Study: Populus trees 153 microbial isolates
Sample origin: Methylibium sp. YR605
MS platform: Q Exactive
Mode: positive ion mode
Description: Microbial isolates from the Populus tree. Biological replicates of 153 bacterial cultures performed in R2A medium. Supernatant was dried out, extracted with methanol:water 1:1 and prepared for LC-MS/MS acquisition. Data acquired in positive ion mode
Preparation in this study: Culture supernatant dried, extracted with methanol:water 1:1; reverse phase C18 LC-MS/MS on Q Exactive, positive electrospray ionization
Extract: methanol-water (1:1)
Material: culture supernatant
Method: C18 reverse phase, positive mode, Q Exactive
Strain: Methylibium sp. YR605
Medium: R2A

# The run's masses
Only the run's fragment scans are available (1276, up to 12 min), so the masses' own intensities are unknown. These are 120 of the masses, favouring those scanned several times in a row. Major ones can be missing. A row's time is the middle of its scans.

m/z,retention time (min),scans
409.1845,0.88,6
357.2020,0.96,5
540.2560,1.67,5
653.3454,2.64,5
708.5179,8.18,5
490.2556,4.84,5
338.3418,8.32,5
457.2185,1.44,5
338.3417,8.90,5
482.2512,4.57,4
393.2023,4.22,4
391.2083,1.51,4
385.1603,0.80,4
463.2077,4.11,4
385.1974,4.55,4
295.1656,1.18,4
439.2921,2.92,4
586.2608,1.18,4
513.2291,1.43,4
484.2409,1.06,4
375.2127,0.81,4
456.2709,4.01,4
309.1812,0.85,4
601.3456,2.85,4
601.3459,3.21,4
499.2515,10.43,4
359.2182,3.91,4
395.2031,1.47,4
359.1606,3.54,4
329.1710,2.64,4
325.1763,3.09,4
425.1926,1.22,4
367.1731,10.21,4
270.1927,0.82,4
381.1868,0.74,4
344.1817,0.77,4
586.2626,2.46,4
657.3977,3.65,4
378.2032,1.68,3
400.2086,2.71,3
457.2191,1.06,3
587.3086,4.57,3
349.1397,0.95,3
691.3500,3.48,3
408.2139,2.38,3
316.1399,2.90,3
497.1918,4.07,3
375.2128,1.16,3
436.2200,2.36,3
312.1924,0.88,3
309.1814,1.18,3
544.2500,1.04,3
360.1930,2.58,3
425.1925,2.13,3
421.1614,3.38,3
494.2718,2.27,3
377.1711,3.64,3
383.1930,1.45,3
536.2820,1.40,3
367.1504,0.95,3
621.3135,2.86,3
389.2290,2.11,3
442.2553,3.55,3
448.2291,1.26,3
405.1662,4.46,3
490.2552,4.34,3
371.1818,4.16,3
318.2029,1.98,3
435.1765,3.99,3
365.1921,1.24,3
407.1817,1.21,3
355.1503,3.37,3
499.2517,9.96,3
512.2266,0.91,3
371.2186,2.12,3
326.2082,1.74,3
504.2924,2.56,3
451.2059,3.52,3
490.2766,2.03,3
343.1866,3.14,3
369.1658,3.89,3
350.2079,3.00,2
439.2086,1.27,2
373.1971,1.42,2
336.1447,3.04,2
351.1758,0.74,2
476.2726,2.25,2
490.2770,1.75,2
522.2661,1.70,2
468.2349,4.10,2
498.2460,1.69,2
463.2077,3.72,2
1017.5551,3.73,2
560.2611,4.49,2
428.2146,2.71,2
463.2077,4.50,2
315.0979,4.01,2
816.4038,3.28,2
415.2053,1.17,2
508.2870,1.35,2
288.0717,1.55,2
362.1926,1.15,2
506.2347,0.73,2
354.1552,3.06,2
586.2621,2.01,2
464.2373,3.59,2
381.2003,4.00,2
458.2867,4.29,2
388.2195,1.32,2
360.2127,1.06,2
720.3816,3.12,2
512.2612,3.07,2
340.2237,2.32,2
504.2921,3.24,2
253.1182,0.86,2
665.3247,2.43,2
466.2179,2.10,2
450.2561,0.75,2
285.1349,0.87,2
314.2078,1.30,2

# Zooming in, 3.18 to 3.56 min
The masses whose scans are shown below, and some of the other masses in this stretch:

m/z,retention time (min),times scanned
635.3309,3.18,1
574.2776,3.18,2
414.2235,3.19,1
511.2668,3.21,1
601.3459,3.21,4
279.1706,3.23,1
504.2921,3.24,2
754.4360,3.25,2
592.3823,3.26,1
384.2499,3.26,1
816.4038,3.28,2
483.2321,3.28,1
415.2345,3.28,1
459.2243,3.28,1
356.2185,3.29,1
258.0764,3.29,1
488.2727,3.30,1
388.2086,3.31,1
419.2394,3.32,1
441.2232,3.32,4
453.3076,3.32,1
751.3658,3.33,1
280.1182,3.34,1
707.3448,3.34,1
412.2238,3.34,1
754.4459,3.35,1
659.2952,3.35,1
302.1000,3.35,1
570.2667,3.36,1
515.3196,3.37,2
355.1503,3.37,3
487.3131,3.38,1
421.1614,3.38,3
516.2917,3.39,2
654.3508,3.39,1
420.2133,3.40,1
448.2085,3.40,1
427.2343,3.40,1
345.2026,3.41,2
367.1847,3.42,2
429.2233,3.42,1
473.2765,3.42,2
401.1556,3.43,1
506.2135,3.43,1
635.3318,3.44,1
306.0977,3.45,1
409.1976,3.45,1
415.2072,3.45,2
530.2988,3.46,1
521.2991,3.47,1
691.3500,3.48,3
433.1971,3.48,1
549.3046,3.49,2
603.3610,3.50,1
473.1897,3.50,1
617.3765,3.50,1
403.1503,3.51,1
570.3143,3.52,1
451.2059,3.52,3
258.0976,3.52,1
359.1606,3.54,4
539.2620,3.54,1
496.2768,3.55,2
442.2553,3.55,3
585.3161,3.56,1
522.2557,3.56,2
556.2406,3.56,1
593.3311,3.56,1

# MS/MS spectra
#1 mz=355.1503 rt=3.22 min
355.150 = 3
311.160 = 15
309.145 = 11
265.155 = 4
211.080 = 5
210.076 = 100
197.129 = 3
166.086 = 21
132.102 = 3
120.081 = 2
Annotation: Likely formula C16H22N2O7 ([M+H]+, ion C16H23N2O7+). (p = 0.93).
Fragment ions:
166.086 C9H12NO2+
210.076 C10H12NO4+
265.155 C14H21N2O3+ loss of C2H2O4
309.145 C15H21N2O5+ loss of CH2O2
311.160 C15H23N2O5+ loss of CO2
355.150 C16H23N2O7+ precursor

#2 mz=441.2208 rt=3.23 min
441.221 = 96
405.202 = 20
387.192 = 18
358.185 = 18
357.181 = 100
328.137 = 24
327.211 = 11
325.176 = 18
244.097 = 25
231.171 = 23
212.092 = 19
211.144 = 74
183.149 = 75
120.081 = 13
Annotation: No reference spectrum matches. Formula: undetermined.

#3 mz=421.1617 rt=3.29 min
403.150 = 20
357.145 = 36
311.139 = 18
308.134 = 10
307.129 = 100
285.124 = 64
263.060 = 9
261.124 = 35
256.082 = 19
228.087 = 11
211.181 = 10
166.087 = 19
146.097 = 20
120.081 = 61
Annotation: Likely formula C20H24N2O8 ([M+H]+, ion C20H25N2O8+). (p = 0.95).
Fragment ions:
146.097 C10H12N+
166.087 C9H12NO2+
228.087 C10H14NO5+
256.082 C11H14NO6+
261.124 C14H17N2O3+
285.124 C16H17N2O3+
307.129 C15H19N2O5+
311.139 C18H19N2O3+
357.145 C19H21N2O5+ loss of CH2O2 + H2O
403.150 C20H23N2O7+ loss of H2O

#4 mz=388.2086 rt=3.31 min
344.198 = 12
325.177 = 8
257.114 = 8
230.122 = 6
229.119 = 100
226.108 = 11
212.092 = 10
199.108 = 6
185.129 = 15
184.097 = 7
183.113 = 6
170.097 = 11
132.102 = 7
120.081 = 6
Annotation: Likely formula C17H29N3O7 ([M+H]+, ion C17H30N3O7+). (p = 0.93).
Fragment ions:
132.102 C6H14NO2+
170.097 C12H12N+
183.113 C9H15N2O2+
184.097 C9H14NO3+
185.129 C9H17N2O2+
199.108 C9H15N2O3+
212.092 C10H14NO4+
226.108 C11H16NO4+
229.119 C10H17N2O4+
257.114 C11H17N2O5+
325.177 C16H25N2O5+ loss of CH5NO2

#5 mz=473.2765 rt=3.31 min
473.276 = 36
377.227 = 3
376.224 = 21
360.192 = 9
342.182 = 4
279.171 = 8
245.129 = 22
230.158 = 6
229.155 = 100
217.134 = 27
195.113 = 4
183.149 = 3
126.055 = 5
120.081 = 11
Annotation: Likely formula C25H36N4O5 ([M+H]+, ion C25H37N4O5+). (p = 0.98).
Fragment ions:
126.055 C6H8NO2+
195.113 C10H15N2O2+
217.134 C13H17N2O+
229.155 C11H21N2O3+
245.129 C14H17N2O2+
279.171 C15H23N2O3+
342.182 C19H24N3O3+
360.192 C19H26N3O4+
376.224 C20H30N3O4+ loss of C5H7NO
473.276 C25H37N4O5+ precursor
Candidates for C25H36N4O5 [M+H]+, with the chance of each:
CCC(C)C(NC(=O)C1CCCN1C(=O)C(Cc1ccccc1)NC(=O)C1CCCN1)C(=O)O (in silico) (0.19)
CC(C)CC(NC(=O)C1CCCN1C(=O)C(Cc1ccccc1)NC(=O)C1CCCN1)C(=O)O (in silico) (0.03)
something else (0.78)

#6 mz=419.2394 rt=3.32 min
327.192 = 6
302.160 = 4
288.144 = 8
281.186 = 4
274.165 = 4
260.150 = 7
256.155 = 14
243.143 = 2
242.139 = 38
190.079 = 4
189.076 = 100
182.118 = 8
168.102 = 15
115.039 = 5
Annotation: Best ion formula, uncertain: C19H35N2O8+. (p = 0.65).
Fragment ions:
115.039 C5H7O3+
168.102 C9H14NO2+
182.118 C10H16NO2+
189.076 C8H13O5+
242.139 C12H20NO4+
256.155 C13H22NO4+
260.150 C12H22NO5+
281.186 C15H25N2O3+
288.144 C13H22NO6+
302.160 C14H24NO6+
327.192 C16H27N2O5+ loss of C3H8O3

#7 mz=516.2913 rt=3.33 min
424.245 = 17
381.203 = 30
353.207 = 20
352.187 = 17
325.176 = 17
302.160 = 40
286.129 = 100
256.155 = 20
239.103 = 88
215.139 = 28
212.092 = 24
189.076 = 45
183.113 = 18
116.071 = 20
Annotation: Best ion formula, uncertain: C24H42N3O9+. This scan alone may not settle the call. (p = 0.72).
Fragment ions:
116.071 C5H10NO2+
183.113 C9H15N2O2+
189.076 C8H13O5+
212.092 C10H14NO4+
215.139 C10H19N2O3+
239.103 C11H15N2O4+
256.155 C13H22NO4+
286.129 C13H20NO6+
302.160 C14H24NO6+
325.176 C16H25N2O5+
352.187 C17H26N3O5+
353.207 C18H29N2O5+
381.203 C19H29N2O6+
424.245 C21H34N3O6+ loss of C3H8O3

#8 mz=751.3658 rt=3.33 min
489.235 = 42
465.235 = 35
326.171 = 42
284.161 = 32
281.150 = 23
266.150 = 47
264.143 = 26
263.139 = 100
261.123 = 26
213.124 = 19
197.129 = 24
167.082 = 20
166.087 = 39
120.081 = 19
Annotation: Tentatively CC(C)C(NC(=O)C1CCCN1C(=O)C(N)Cc1ccc(O)cc1)C(=O)NC(CCC(=O)O)C(=O)N1CCCC1C(=O)NC(Cc1ccccc1)C(=O)O or a related isomer (C38H50N6O10, [M+H]+). (p = 0.51).
Fragment ions:
166.087 C9H12NO2+
167.082 C8H11N2O2+
197.129 C10H17N2O2+
213.124 C10H17N2O3+
261.123 C14H17N2O3+
263.139 C14H19N2O3+
266.150 C13H20N3O3+
284.161 C13H22N3O4+
326.171 C15H24N3O5+
465.235 C22H33N4O7+
489.235 C24H33N4O7+
Candidates for C38H50N6O10 [M+H]+, with the chance of each:
CC(C)C(NC(=O)C1CCCN1C(=O)C(N)Cc1ccc(O)cc1)C(=O)NC(CCC(=O)O)C(=O)N1CCCC1C(=O)NC(Cc1ccccc1)C(=O)O (0.22)
CC(C)C(NC(=O)C(N)Cc1ccc(O)cc1)C(=O)N1CCCC1C(=O)NC(CCC(=O)O)C(=O)N1CCCC1C(=O)NC(Cc1ccccc1)C(=O)O (0.05)
something else (0.73)

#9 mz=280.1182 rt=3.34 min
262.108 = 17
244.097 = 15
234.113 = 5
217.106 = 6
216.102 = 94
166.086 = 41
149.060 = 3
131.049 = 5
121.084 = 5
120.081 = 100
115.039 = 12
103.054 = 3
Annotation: Likely formula C14H17NO5 ([M+H]+, ion C14H18NO5+). (p = 1.00).
Fragment ions:
115.039 C5H7O3+
131.049 C9H7O+
166.086 C9H12NO2+
216.102 C13H14NO2+ loss of CH2O2 + H2O
234.113 C13H16NO3+ loss of CH2O2
244.097 C14H14NO3+ loss of 2 H2O
262.108 C14H16NO4+ loss of H2O
Candidates for C14H17NO5 [M+H]+, with the chance of each:
5-[[(1S)-1-carboxy-2-phenylethyl]amino]-5-oxopentanoic acid, O=C(O)CCCC(=O)NC(Cc1ccccc1)C(=O)O (0.14)
CC(CC(=O)NC(Cc1ccccc1)C(=O)O)C(=O)O (in silico) (0.04)
CC(CC(=O)O)C(=O)NC(Cc1ccccc1)C(=O)O (in silico) (0.04)
something else (0.78)

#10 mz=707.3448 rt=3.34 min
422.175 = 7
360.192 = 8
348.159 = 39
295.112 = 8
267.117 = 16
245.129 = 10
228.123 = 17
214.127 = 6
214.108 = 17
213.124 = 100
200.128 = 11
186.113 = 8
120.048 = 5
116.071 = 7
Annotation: Likely formula C33H50N6O9S ([M+H]+, ion C33H51N6O9S+). (p = 0.88).
Fragment ions:
116.071 C5H10NO2+
120.048 C4H10NOS+
186.113 C9H16NO3+
200.128 C10H18NO3+
213.124 C10H17N2O3+
214.108 C10H16NO4+
228.123 C11H18NO4+
245.129 C14H17N2O2+
422.175 C20H28N3O5S+
Candidates for C33H50N6O9S [M+H]+, with the chance of each:
CC(C)C(NC(=O)C(N)C(C)O)C(=O)NC(CCS(C)=O)C(=O)NC(Cc1ccccc1)C(=O)N1CCCC1C(=O)N1CCCC1C(=O)O (in silico) (0.11)
something else (0.89)

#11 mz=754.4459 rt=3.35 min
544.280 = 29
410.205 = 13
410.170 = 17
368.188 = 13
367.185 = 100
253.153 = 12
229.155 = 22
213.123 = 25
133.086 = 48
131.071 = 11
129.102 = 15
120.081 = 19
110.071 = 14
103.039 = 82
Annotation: Best ion formula, uncertain: C32H68NO18+. This scan alone may not settle the call. (p = 0.81).
Fragment ions:
103.039 C4H7O3+
131.071 C6H11O3+
133.086 C6H13O3+

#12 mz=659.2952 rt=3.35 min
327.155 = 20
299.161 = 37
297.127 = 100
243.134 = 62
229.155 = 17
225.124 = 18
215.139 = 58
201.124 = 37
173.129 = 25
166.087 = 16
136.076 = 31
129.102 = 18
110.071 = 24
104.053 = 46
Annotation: Likely formula C29H46N4O11S ([M+H]+, ion C29H47N4O11S+). (p = 0.75).
Fragment ions:
104.053 C4H10NS+
110.071 C5H8N3+
136.076 C8H10NO+
166.087 C9H12NO2+
173.129 C8H17N2O2+
201.124 C9H17N2O3+
215.139 C10H19N2O3+
225.124 C11H17N2O3+
229.155 C11H21N2O3+
243.134 C11H19N2O4+
299.161 C14H23N2O5+
327.155 C15H23N2O6+

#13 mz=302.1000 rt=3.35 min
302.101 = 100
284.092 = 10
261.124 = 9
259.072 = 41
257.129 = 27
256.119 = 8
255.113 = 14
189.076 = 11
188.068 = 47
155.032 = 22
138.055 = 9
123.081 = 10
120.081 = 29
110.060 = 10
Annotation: Elutes with scan 9, and together they fit one molecule, C14H17NO5, as [M+H]+ there and [M+Na]+ here. That would make the ion C14H17NNaO5+.
Fragment ions:
110.060 C6H8NO+
123.081 C8H11O+
138.055 C7H8NO2+
155.032 C5H8NaO4+
188.068 C9H11NNaO2+
189.076 C8H13O5+
302.101 C14H17NNaO5+ precursor

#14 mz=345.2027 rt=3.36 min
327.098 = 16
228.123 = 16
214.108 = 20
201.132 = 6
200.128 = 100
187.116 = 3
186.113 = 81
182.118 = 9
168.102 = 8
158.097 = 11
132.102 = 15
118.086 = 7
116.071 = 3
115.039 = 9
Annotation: Likely formula C16H28N2O6 ([M+H]+, ion C16H29N2O6+). (p = 0.99).
Fragment ions:
115.039 C5H7O3+
118.086 C5H12NO2+
132.102 C6H14NO2+
158.097 C11H12N+
168.102 C9H14NO2+
182.118 C10H16NO2+
186.113 C9H16NO3+
200.128 C10H18NO3+
214.108 C10H16NO4+
228.123 C11H18NO4+

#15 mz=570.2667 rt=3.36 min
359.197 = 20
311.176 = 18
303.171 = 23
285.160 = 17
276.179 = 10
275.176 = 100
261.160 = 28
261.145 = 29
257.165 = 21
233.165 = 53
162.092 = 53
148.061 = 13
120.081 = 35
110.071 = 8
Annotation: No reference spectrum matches. Formula candidates: C26H40N3O11+, score 0.14. Fragments with one fitting formula: 148.061 C5H10NO4+, 110.071 C5H8N3+.

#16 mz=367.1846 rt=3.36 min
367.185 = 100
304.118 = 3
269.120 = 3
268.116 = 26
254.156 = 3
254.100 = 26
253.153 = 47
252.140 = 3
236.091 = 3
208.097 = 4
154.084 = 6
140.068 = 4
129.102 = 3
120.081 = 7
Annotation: Appears at about the same time as scan 14, and the two masses fit one molecule, C16H28N2O6, as [M+H]+ there and [M+Na]+ here. That would make the ion C16H28N2NaO6+.
Fragment ions:
140.068 C5H11NNaO2+
154.084 C6H13NNaO2+
208.097 C11H14NO3+
253.153 C11H22N2NaO3+
254.100 C10H17NNaO5+
268.116 C11H19NNaO5+ loss of C5H9NO
367.185 C16H28N2NaO6+ precursor
Candidates for C16H28N2O6 [M+Na]+, with the chance of each:
CC(C)CC(NC(=O)CCCC(=O)O)C(=O)NC(C(=O)O)C(C)C (in silico) (0.07)
CC(C)CC(NC(=O)C(NC(=O)CCCC(=O)O)C(C)C)C(=O)O (in silico) (0.03)
something else (0.90)

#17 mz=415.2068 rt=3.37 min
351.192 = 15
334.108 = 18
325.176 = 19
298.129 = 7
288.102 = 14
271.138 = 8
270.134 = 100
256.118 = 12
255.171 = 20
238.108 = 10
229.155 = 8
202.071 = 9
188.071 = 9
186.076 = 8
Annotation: Likely formula C19H30N2O8 ([M+H]+, ion C19H31N2O8+). (p = 0.88).
Fragment ions:
186.076 C8H12NO4+
188.071 C11H10NO2+
202.071 C8H12NO5+
229.155 C11H21N2O3+
238.108 C12H16NO4+
255.171 C13H23N2O3+
256.118 C12H18NO5+
270.134 C13H20NO5+
298.129 C14H20NO6+
325.176 C16H25N2O5+ loss of C3H6O3
351.192 C18H27N2O5+ loss of CH2O2 + H2O

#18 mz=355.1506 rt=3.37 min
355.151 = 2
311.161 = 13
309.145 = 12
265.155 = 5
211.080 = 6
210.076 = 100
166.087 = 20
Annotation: Likely formula C16H22N2O7 ([M+H]+, ion C16H23N2O7+). (p = 0.93).
Fragment ions:
166.087 C9H12NO2+
210.076 C10H12NO4+
265.155 C14H21N2O3+ loss of C2H2O4
309.145 C15H21N2O5+ loss of CH2O2
311.161 C15H23N2O5+ loss of CO2
355.151 C16H23N2O7+ precursor

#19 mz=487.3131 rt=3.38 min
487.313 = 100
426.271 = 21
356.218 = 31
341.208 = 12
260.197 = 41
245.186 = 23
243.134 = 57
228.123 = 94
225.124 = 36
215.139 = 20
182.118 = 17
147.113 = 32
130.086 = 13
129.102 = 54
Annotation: Likely formula C23H42N4O7 ([M+H]+, ion C23H43N4O7+). (p = 0.90).
Fragment ions:
130.086 C6H12NO2+
147.113 C6H15N2O2+
182.118 C10H16NO2+
215.139 C10H19N2O3+
225.124 C11H17N2O3+
228.123 C11H18NO4+
243.134 C11H19N2O4+
245.186 C12H25N2O3+
260.197 C12H26N3O3+
341.208 C17H29N2O5+
356.218 C17H30N3O5+
426.271 C22H38N2O6+•
487.313 C23H43N4O7+ precursor

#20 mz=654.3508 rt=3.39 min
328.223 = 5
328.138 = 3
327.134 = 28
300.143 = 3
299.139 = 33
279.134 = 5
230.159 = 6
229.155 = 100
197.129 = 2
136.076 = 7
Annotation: The ion is C34H48N5O8+. (p = 0.98).
Fragment ions:
136.076 C8H10NO+
229.155 C11H21N2O3+
279.134 C14H19N2O4+
299.139 C17H19N2O3+
327.134 C18H19N2O4+
328.223 C16H30N3O4+

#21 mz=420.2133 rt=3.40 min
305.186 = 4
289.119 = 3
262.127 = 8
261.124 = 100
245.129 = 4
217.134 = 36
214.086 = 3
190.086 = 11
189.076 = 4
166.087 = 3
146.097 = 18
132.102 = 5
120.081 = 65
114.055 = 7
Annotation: Likely formula C21H29N3O6 ([M+H]+, ion C21H30N3O6+). (p = 0.89).
Fragment ions:
114.055 C5H8NO2+
132.102 C6H14NO2+
146.097 C10H12N+
189.076 C8H13O5+
190.086 C11H12NO2+
217.134 C13H17N2O+
245.129 C14H17N2O2+
261.124 C14H17N2O3+

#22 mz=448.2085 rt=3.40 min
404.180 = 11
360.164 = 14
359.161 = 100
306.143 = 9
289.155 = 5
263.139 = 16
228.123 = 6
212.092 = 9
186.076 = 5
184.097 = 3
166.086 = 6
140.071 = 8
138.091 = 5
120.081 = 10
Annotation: Likely formula C22H29N3O7 ([M+H]+, ion C22H30N3O7+). (p = 0.80).
Fragment ions:
138.091 C8H12NO+
140.071 C7H10NO2+
166.086 C9H12NO2+
186.076 C8H12NO4+
212.092 C10H14NO4+
228.123 C11H18NO4+
263.139 C14H19N2O3+
289.155 C16H21N2O3+
359.161 C19H23N2O5+ loss of C3H7NO2

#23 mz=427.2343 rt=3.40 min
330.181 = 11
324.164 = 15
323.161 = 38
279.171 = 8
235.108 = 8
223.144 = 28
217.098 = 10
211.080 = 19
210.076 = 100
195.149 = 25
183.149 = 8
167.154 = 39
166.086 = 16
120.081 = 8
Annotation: Likely formula C23H30N4O4 ([M+H]+, ion C23H31N4O4+). This scan alone may not settle the call. (p = 0.87).
Fragment ions:
166.086 C9H12NO2+
167.154 C10H19N2+
183.149 C10H19N2O+
195.149 C11H19N2O+
210.076 C10H12NO4+
217.098 C12H13N2O2+
223.144 C12H19N2O2+
235.108 C12H15N2O3+
279.171 C15H23N2O3+
330.181 C18H24N3O3+ loss of C5H7NO

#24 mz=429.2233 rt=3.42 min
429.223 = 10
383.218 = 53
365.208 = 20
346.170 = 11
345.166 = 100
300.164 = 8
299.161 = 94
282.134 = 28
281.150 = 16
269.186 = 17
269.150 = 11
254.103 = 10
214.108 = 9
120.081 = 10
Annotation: Likely formula C20H32N2O8 ([M+H]+, ion C20H33N2O8+). (p = 0.87).
Fragment ions:
214.108 C10H16NO4+
254.103 C12H16NO5+
269.150 C13H21N2O4+
269.186 C14H25N2O3+
281.150 C14H21N2O4+
282.134 C14H20NO5+
299.161 C14H23N2O5+
345.166 C15H25N2O7+ loss of C5H8O
365.208 C19H29N2O5+ loss of CH2O2 + H2O
383.218 C19H31N2O6+ loss of CH2O2
429.223 C20H33N2O8+ precursor

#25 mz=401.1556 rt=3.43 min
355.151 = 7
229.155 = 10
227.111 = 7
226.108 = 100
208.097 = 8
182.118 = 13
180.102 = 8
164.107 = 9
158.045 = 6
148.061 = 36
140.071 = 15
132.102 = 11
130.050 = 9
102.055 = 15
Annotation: Likely formula C17H24N2O9 ([M+H]+, ion C17H25N2O9+). (p = 0.86).
Fragment ions:
102.055 C4H8NO2+
130.050 C5H8NO3+
132.102 C6H14NO2+
140.071 C7H10NO2+
148.061 C5H10NO4+
158.045 C6H8NO4+
164.107 C10H14NO+
180.102 C10H14NO2+
182.118 C10H16NO2+
208.097 C11H14NO3+
226.108 C11H16NO4+
229.155 C11H21N2O3+
355.151 C16H23N2O7+ loss of CH2O2

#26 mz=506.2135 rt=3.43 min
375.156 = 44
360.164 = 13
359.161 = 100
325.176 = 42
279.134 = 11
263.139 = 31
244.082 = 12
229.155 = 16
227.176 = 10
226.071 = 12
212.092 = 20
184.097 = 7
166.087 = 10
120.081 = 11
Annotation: Best ion formula, uncertain: C24H32N3O9+. (p = 0.75).
Fragment ions:
166.087 C9H12NO2+
184.097 C9H14NO3+
212.092 C10H14NO4+
226.071 C10H12NO5+
227.176 C12H23N2O2+
229.155 C11H21N2O3+
244.082 C10H14NO6+
263.139 C14H19N2O3+
279.134 C14H19N2O4+
325.176 C16H25N2O5+
359.161 C19H23N2O5+
375.156 C19H23N2O6+

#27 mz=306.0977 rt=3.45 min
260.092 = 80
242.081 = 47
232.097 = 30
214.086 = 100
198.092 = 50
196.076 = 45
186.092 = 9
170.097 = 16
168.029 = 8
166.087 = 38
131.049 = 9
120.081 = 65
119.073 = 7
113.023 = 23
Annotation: Likely formula C15H15NO6 ([M+H]+, ion C15H16NO6+). (p = 0.92). Class: Carboxylic acids and derivatives.
Fragment ions:
113.023 C5H5O3+
131.049 C9H7O+
166.087 C9H12NO2+
168.029 C7H6NO4+
170.097 C12H12N+
186.092 C12H12NO+
196.076 C13H10NO+
198.092 C13H12NO+
214.086 C13H12NO2+ loss of C2H4O4
232.097 C13H14NO3+ loss of C2H2O3
242.081 C14H12NO3+ loss of CH2O2 + H2O
260.092 C14H14NO4+ loss of CH2O2

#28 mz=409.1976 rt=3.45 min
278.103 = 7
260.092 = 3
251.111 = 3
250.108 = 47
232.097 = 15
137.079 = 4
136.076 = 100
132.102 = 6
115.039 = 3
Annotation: Likely formula C20H28N2O7 ([M+H]+, ion C20H29N2O7+). (p = 0.99).
Fragment ions:
132.102 C6H14NO2+
136.076 C8H10NO+
232.097 C13H14NO3+
250.108 C13H16NO4+
278.103 C14H16NO5+

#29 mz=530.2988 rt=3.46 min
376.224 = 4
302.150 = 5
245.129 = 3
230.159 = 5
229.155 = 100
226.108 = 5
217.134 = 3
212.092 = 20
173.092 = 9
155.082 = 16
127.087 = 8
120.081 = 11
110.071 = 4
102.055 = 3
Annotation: Tentatively CCC(C)C(NC(=O)C1CCCN1C(=O)C(Cc1ccccc1)NC(=O)C1CCCN1C(=O)CN)C(=O)O or a related isomer (C27H39N5O6, [M+H]+). (p = 0.51).
Fragment ions:
127.087 C6H11N2O+
155.082 C7H11N2O2+
173.092 C7H13N2O3+
212.092 C10H14NO4+
226.108 C11H16NO4+
229.155 C11H21N2O3+
302.150 C16H20N3O3+
376.224 C20H30N3O4+

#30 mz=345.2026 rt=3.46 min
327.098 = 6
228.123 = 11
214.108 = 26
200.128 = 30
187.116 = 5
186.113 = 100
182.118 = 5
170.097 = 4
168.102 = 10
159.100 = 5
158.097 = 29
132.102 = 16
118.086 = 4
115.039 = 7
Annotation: Likely formula C16H28N2O6 ([M+H]+, ion C16H29N2O6+). (p = 0.99). Class: Carboxylic acids and derivatives.
Fragment ions:
115.039 C5H7O3+
118.086 C5H12NO2+
132.102 C6H14NO2+
158.097 C11H12N+
168.102 C9H14NO2+
170.097 C12H12N+
182.118 C10H16NO2+
186.113 C9H16NO3+
200.128 C10H18NO3+
214.108 C10H16NO4+
228.123 C11H18NO4+

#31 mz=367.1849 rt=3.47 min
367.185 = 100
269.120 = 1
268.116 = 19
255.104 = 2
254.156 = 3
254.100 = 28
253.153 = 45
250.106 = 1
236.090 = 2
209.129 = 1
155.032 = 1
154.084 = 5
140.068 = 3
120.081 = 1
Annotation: Appears at about the same time as scan 14, and together they fit one molecule, C16H28N2O6, as [M+H]+ there and [M+Na]+ here. So this ion is probably C16H28N2NaO6+.
Fragment ions:
140.068 C5H11NNaO2+
154.084 C6H13NNaO2+
236.090 C10H15NNaO4+
253.153 C11H22N2NaO3+
254.100 C10H17NNaO5+
268.116 C11H19NNaO5+ loss of C5H9NO
367.185 C16H28N2NaO6+ precursor
Candidates for C16H28N2O6 [M+Na]+, with the chance of each:
CC(C)CC(NC(=O)CCCC(=O)O)C(=O)NC(C(=O)O)C(C)C (in silico) (0.07)
CC(C)CC(NC(=O)C(NC(=O)CCCC(=O)O)C(C)C)C(=O)O (in silico) (0.03)
something else (0.90)

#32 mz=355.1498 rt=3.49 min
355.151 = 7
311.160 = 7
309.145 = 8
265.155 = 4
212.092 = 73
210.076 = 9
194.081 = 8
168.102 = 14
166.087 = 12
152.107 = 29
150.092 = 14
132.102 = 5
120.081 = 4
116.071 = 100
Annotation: Likely formula C16H22N2O7 ([M+H]+, ion C16H23N2O7+). (p = 0.98). Class: Carboxylic acids and derivatives.
Fragment ions:
116.071 C5H10NO2+
132.102 C6H14NO2+
150.092 C9H12NO+
152.107 C9H14NO+
166.087 C9H12NO2+
168.102 C9H14NO2+
194.081 C10H12NO3+
210.076 C10H12NO4+
212.092 C10H14NO4+
309.145 C15H21N2O5+ loss of CH2O2
311.160 C15H23N2O5+ loss of CO2
355.151 C16H23N2O7+ precursor

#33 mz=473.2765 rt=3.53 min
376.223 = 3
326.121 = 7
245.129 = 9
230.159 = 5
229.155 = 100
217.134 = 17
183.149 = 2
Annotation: Likely formula C25H36N4O5 ([M+H]+, ion C25H37N4O5+). (p = 0.99).
Fragment ions:
217.134 C13H17N2O+
229.155 C11H21N2O3+
245.129 C14H17N2O2+
Candidates for C25H36N4O5 [M+H]+, with the chance of each:
CCC(C)C(NC(=O)C1CCCN1C(=O)C(Cc1ccccc1)NC(=O)C1CCCN1)C(=O)O (in silico) (0.19)
CC(C)CC(NC(=O)C1CCCN1C(=O)C(Cc1ccccc1)NC(=O)C1CCCN1)C(=O)O (in silico) (0.03)
something else (0.78)

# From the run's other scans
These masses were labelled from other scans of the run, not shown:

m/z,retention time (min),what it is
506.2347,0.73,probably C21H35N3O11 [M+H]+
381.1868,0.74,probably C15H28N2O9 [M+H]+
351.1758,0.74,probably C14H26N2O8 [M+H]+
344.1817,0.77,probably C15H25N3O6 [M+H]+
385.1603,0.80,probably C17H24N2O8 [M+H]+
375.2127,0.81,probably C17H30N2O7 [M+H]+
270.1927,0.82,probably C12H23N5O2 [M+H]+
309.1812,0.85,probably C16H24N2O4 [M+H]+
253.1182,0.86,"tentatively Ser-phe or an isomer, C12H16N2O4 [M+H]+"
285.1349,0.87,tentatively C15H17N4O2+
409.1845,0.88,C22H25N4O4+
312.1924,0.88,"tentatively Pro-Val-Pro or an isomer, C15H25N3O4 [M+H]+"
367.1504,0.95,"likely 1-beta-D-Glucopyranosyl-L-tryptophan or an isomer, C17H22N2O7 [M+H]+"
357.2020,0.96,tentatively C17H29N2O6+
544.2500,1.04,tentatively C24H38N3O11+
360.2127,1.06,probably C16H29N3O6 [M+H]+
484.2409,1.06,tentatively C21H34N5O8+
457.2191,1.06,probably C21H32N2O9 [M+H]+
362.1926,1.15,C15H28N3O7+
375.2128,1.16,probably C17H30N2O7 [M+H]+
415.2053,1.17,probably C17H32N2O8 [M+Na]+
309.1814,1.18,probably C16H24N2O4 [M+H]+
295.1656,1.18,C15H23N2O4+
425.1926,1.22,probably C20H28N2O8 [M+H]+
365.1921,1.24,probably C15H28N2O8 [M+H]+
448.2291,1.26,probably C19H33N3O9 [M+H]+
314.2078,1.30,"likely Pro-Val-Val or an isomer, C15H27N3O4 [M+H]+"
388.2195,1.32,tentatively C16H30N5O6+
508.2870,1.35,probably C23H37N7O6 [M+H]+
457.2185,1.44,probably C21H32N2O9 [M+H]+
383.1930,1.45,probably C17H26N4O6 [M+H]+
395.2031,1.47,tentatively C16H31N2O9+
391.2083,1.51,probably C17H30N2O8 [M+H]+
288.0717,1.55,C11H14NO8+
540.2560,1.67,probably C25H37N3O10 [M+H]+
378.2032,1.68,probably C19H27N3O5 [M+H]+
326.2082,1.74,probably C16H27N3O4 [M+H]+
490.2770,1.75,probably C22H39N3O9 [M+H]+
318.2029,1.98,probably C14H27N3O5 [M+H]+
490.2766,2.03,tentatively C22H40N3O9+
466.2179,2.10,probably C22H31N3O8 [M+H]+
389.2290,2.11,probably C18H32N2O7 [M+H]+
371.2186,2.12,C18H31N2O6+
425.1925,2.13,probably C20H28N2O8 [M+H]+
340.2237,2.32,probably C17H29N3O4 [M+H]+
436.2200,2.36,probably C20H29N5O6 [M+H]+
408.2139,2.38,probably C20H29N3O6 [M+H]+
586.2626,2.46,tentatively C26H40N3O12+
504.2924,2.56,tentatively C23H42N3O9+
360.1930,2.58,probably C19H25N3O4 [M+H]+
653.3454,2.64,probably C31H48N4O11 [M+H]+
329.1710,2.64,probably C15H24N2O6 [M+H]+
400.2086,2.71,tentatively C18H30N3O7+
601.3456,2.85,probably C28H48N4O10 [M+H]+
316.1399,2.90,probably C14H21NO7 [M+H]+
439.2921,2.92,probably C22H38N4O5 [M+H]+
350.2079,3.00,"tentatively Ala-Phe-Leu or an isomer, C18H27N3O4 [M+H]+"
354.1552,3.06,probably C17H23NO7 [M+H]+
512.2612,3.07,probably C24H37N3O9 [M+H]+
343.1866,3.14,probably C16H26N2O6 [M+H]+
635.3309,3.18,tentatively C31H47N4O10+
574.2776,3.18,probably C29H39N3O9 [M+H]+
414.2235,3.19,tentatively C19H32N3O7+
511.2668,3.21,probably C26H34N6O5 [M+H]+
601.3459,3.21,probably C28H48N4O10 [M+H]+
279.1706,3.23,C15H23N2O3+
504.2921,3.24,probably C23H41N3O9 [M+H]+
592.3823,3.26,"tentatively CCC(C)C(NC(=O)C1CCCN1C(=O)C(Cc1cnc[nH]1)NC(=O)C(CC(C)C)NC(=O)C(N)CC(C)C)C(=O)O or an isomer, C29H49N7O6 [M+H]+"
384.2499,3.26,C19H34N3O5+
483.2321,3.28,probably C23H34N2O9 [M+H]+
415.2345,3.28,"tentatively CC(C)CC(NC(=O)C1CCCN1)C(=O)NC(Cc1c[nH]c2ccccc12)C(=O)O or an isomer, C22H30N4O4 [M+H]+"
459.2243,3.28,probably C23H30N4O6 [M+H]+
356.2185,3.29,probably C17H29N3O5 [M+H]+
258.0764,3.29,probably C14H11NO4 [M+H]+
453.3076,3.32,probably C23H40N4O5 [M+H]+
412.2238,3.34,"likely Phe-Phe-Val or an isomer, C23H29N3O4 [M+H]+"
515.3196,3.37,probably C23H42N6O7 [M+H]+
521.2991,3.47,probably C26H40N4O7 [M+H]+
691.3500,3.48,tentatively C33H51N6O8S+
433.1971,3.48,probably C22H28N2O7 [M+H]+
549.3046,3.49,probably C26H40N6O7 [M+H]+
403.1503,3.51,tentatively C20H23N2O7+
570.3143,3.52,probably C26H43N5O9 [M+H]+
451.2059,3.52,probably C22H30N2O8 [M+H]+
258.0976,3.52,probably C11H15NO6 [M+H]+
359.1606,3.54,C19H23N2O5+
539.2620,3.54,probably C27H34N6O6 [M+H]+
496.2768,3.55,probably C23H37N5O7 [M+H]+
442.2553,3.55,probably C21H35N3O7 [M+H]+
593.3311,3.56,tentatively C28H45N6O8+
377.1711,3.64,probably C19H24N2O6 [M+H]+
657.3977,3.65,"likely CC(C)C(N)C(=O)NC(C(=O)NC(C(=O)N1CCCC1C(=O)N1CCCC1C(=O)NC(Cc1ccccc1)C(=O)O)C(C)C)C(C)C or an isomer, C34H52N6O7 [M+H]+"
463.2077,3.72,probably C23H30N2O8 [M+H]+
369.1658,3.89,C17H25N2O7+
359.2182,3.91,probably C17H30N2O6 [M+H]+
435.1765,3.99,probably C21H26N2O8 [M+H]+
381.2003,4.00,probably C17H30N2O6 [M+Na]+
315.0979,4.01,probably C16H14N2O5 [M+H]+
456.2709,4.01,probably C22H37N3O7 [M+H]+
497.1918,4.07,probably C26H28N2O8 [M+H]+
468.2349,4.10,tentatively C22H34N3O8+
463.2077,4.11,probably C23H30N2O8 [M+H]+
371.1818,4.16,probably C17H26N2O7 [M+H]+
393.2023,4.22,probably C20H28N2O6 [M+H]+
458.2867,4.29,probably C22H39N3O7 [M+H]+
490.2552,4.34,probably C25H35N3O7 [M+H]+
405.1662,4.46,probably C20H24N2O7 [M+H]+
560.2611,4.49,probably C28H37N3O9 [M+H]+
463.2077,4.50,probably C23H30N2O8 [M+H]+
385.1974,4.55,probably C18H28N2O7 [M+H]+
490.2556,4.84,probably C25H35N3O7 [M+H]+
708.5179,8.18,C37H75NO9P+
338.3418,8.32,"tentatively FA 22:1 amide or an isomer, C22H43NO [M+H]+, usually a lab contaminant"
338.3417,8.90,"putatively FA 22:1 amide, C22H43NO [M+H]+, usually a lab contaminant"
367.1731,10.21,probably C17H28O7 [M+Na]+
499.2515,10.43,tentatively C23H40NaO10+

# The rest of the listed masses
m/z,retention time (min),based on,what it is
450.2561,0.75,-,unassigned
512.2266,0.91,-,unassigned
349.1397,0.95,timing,probably [M+H-H2O]+ of the molecule that gives 367.1504 (likely 1-beta-D-Glucopyranosyl-L-tryptophan or an isomer)
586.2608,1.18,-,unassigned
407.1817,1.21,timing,probably [M+H-H2O]+ of the molecule that gives 425.1926 (C20H28N2O8)
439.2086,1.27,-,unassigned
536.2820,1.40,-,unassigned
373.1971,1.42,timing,probably [M+H-H2O]+ of the molecule that gives 391.2083 (C17H30N2O8)
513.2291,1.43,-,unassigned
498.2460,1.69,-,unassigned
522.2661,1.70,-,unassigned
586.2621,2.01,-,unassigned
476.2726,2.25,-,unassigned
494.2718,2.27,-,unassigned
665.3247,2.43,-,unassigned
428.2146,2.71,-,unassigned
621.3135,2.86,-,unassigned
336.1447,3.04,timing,probably [M+H-H2O]+ of the molecule that gives 354.1552 (C17H23NO7)
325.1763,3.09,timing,probably [M+H-H2O]+ of the molecule that gives 343.1866 (C16H26N2O6)
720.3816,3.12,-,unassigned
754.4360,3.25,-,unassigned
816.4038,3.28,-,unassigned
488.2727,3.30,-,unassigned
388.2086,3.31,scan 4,probably C17H29N3O7 [M+H]+
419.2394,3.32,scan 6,tentatively C19H35N2O8+
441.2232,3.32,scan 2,unassigned
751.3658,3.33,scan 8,"tentatively CC(C)C(NC(=O)C1CCCN1C(=O)C(N)Cc1ccc(O)cc1)C(=O)NC(CCC(=O)O)C(=O)N1CCCC1C(=O)NC(Cc1ccccc1)C(=O)O or an isomer, C38H50N6O10 [M+H]+"
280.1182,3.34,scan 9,probably C14H17NO5 [M+H]+
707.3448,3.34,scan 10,probably C33H50N6O9S [M+H]+
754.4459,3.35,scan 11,tentatively C32H68NO18+
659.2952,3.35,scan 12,probably C29H46N4O11S [M+H]+
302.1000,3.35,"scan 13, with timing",probably [M+Na]+ of the molecule that gives 280.1182 (C14H17NO5)
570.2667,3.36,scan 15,unassigned
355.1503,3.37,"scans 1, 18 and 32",probably C16H22N2O7 [M+H]+
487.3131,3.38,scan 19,probably C23H42N4O7 [M+H]+
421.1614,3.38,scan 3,probably C20H24N2O8 [M+H]+
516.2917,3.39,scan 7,tentatively C24H42N3O9+
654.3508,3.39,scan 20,C34H48N5O8+
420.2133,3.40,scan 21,probably C21H29N3O6 [M+H]+
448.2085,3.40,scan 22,probably C22H29N3O7 [M+H]+
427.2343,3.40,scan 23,probably C23H30N4O4 [M+H]+
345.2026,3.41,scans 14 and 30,probably C16H28N2O6 [M+H]+
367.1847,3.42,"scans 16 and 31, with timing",probably [M+Na]+ of the molecule that gives 345.2026 (C16H28N2O6)
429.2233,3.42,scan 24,probably C20H32N2O8 [M+H]+
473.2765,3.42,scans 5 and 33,probably C25H36N4O5 [M+H]+
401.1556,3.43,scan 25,probably C17H24N2O9 [M+H]+
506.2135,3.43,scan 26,tentatively C24H32N3O9+
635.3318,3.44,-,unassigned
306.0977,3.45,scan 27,probably C15H15NO6 [M+H]+
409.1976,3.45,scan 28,probably C20H28N2O7 [M+H]+
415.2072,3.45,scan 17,probably C19H30N2O8 [M+H]+
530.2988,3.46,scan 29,"tentatively CCC(C)C(NC(=O)C1CCCN1C(=O)C(Cc1ccccc1)NC(=O)C1CCCN1C(=O)CN)C(=O)O or an isomer, C27H39N5O6 [M+H]+"
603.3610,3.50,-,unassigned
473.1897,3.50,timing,probably [M+Na]+ of the molecule that gives 451.2059 (C22H30N2O8)
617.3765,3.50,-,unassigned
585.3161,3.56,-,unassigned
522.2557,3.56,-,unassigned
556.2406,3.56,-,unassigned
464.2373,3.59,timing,probably [M+Na]+ of the molecule that gives 442.2553 (C21H35N3O7)
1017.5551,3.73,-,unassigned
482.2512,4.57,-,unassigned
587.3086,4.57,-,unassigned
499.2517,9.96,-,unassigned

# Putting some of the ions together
- At 0.95 min, 2 masses probably come from one molecule, likely 1-beta-D-Glucopyranosyl-L-tryptophan or an isomer (C17H22N2O7): 367.1504 [M+H]+ and 349.1397 [M+H-H2O]+.
- At 1.22 min, 2 masses probably come from one molecule, C20H28N2O8: 425.1926 [M+H]+ and 407.1817 [M+H-H2O]+.
- At 1.51 min, 2 masses probably come from one molecule, C17H30N2O8: 391.2083 [M+H]+ and 373.1971 [M+H-H2O]+.
- At 3.06 min, 2 masses probably come from one molecule, C17H23NO7: 354.1552 [M+H]+ and 336.1447 [M+H-H2O]+.
- At 3.14 min, 2 masses probably come from one molecule, C16H26N2O6: 343.1866 [M+H]+ and 325.1763 [M+H-H2O]+.
- At 3.34 min, 2 masses probably come from one molecule, C14H17NO5: 280.1182 [M+H]+ and 302.1000 [M+Na]+.
- At 3.41 min, 2 masses probably come from one molecule, C16H28N2O6: 345.2026 [M+H]+ and 367.1847 [M+Na]+.
- At 3.52 min, 2 masses probably come from one molecule, C22H30N2O8: 451.2059 [M+H]+ and 473.1897 [M+Na]+.
- At 3.55 min, 2 masses probably come from one molecule, C21H35N3O7: 442.2553 [M+H]+ and 464.2373 [M+Na]+.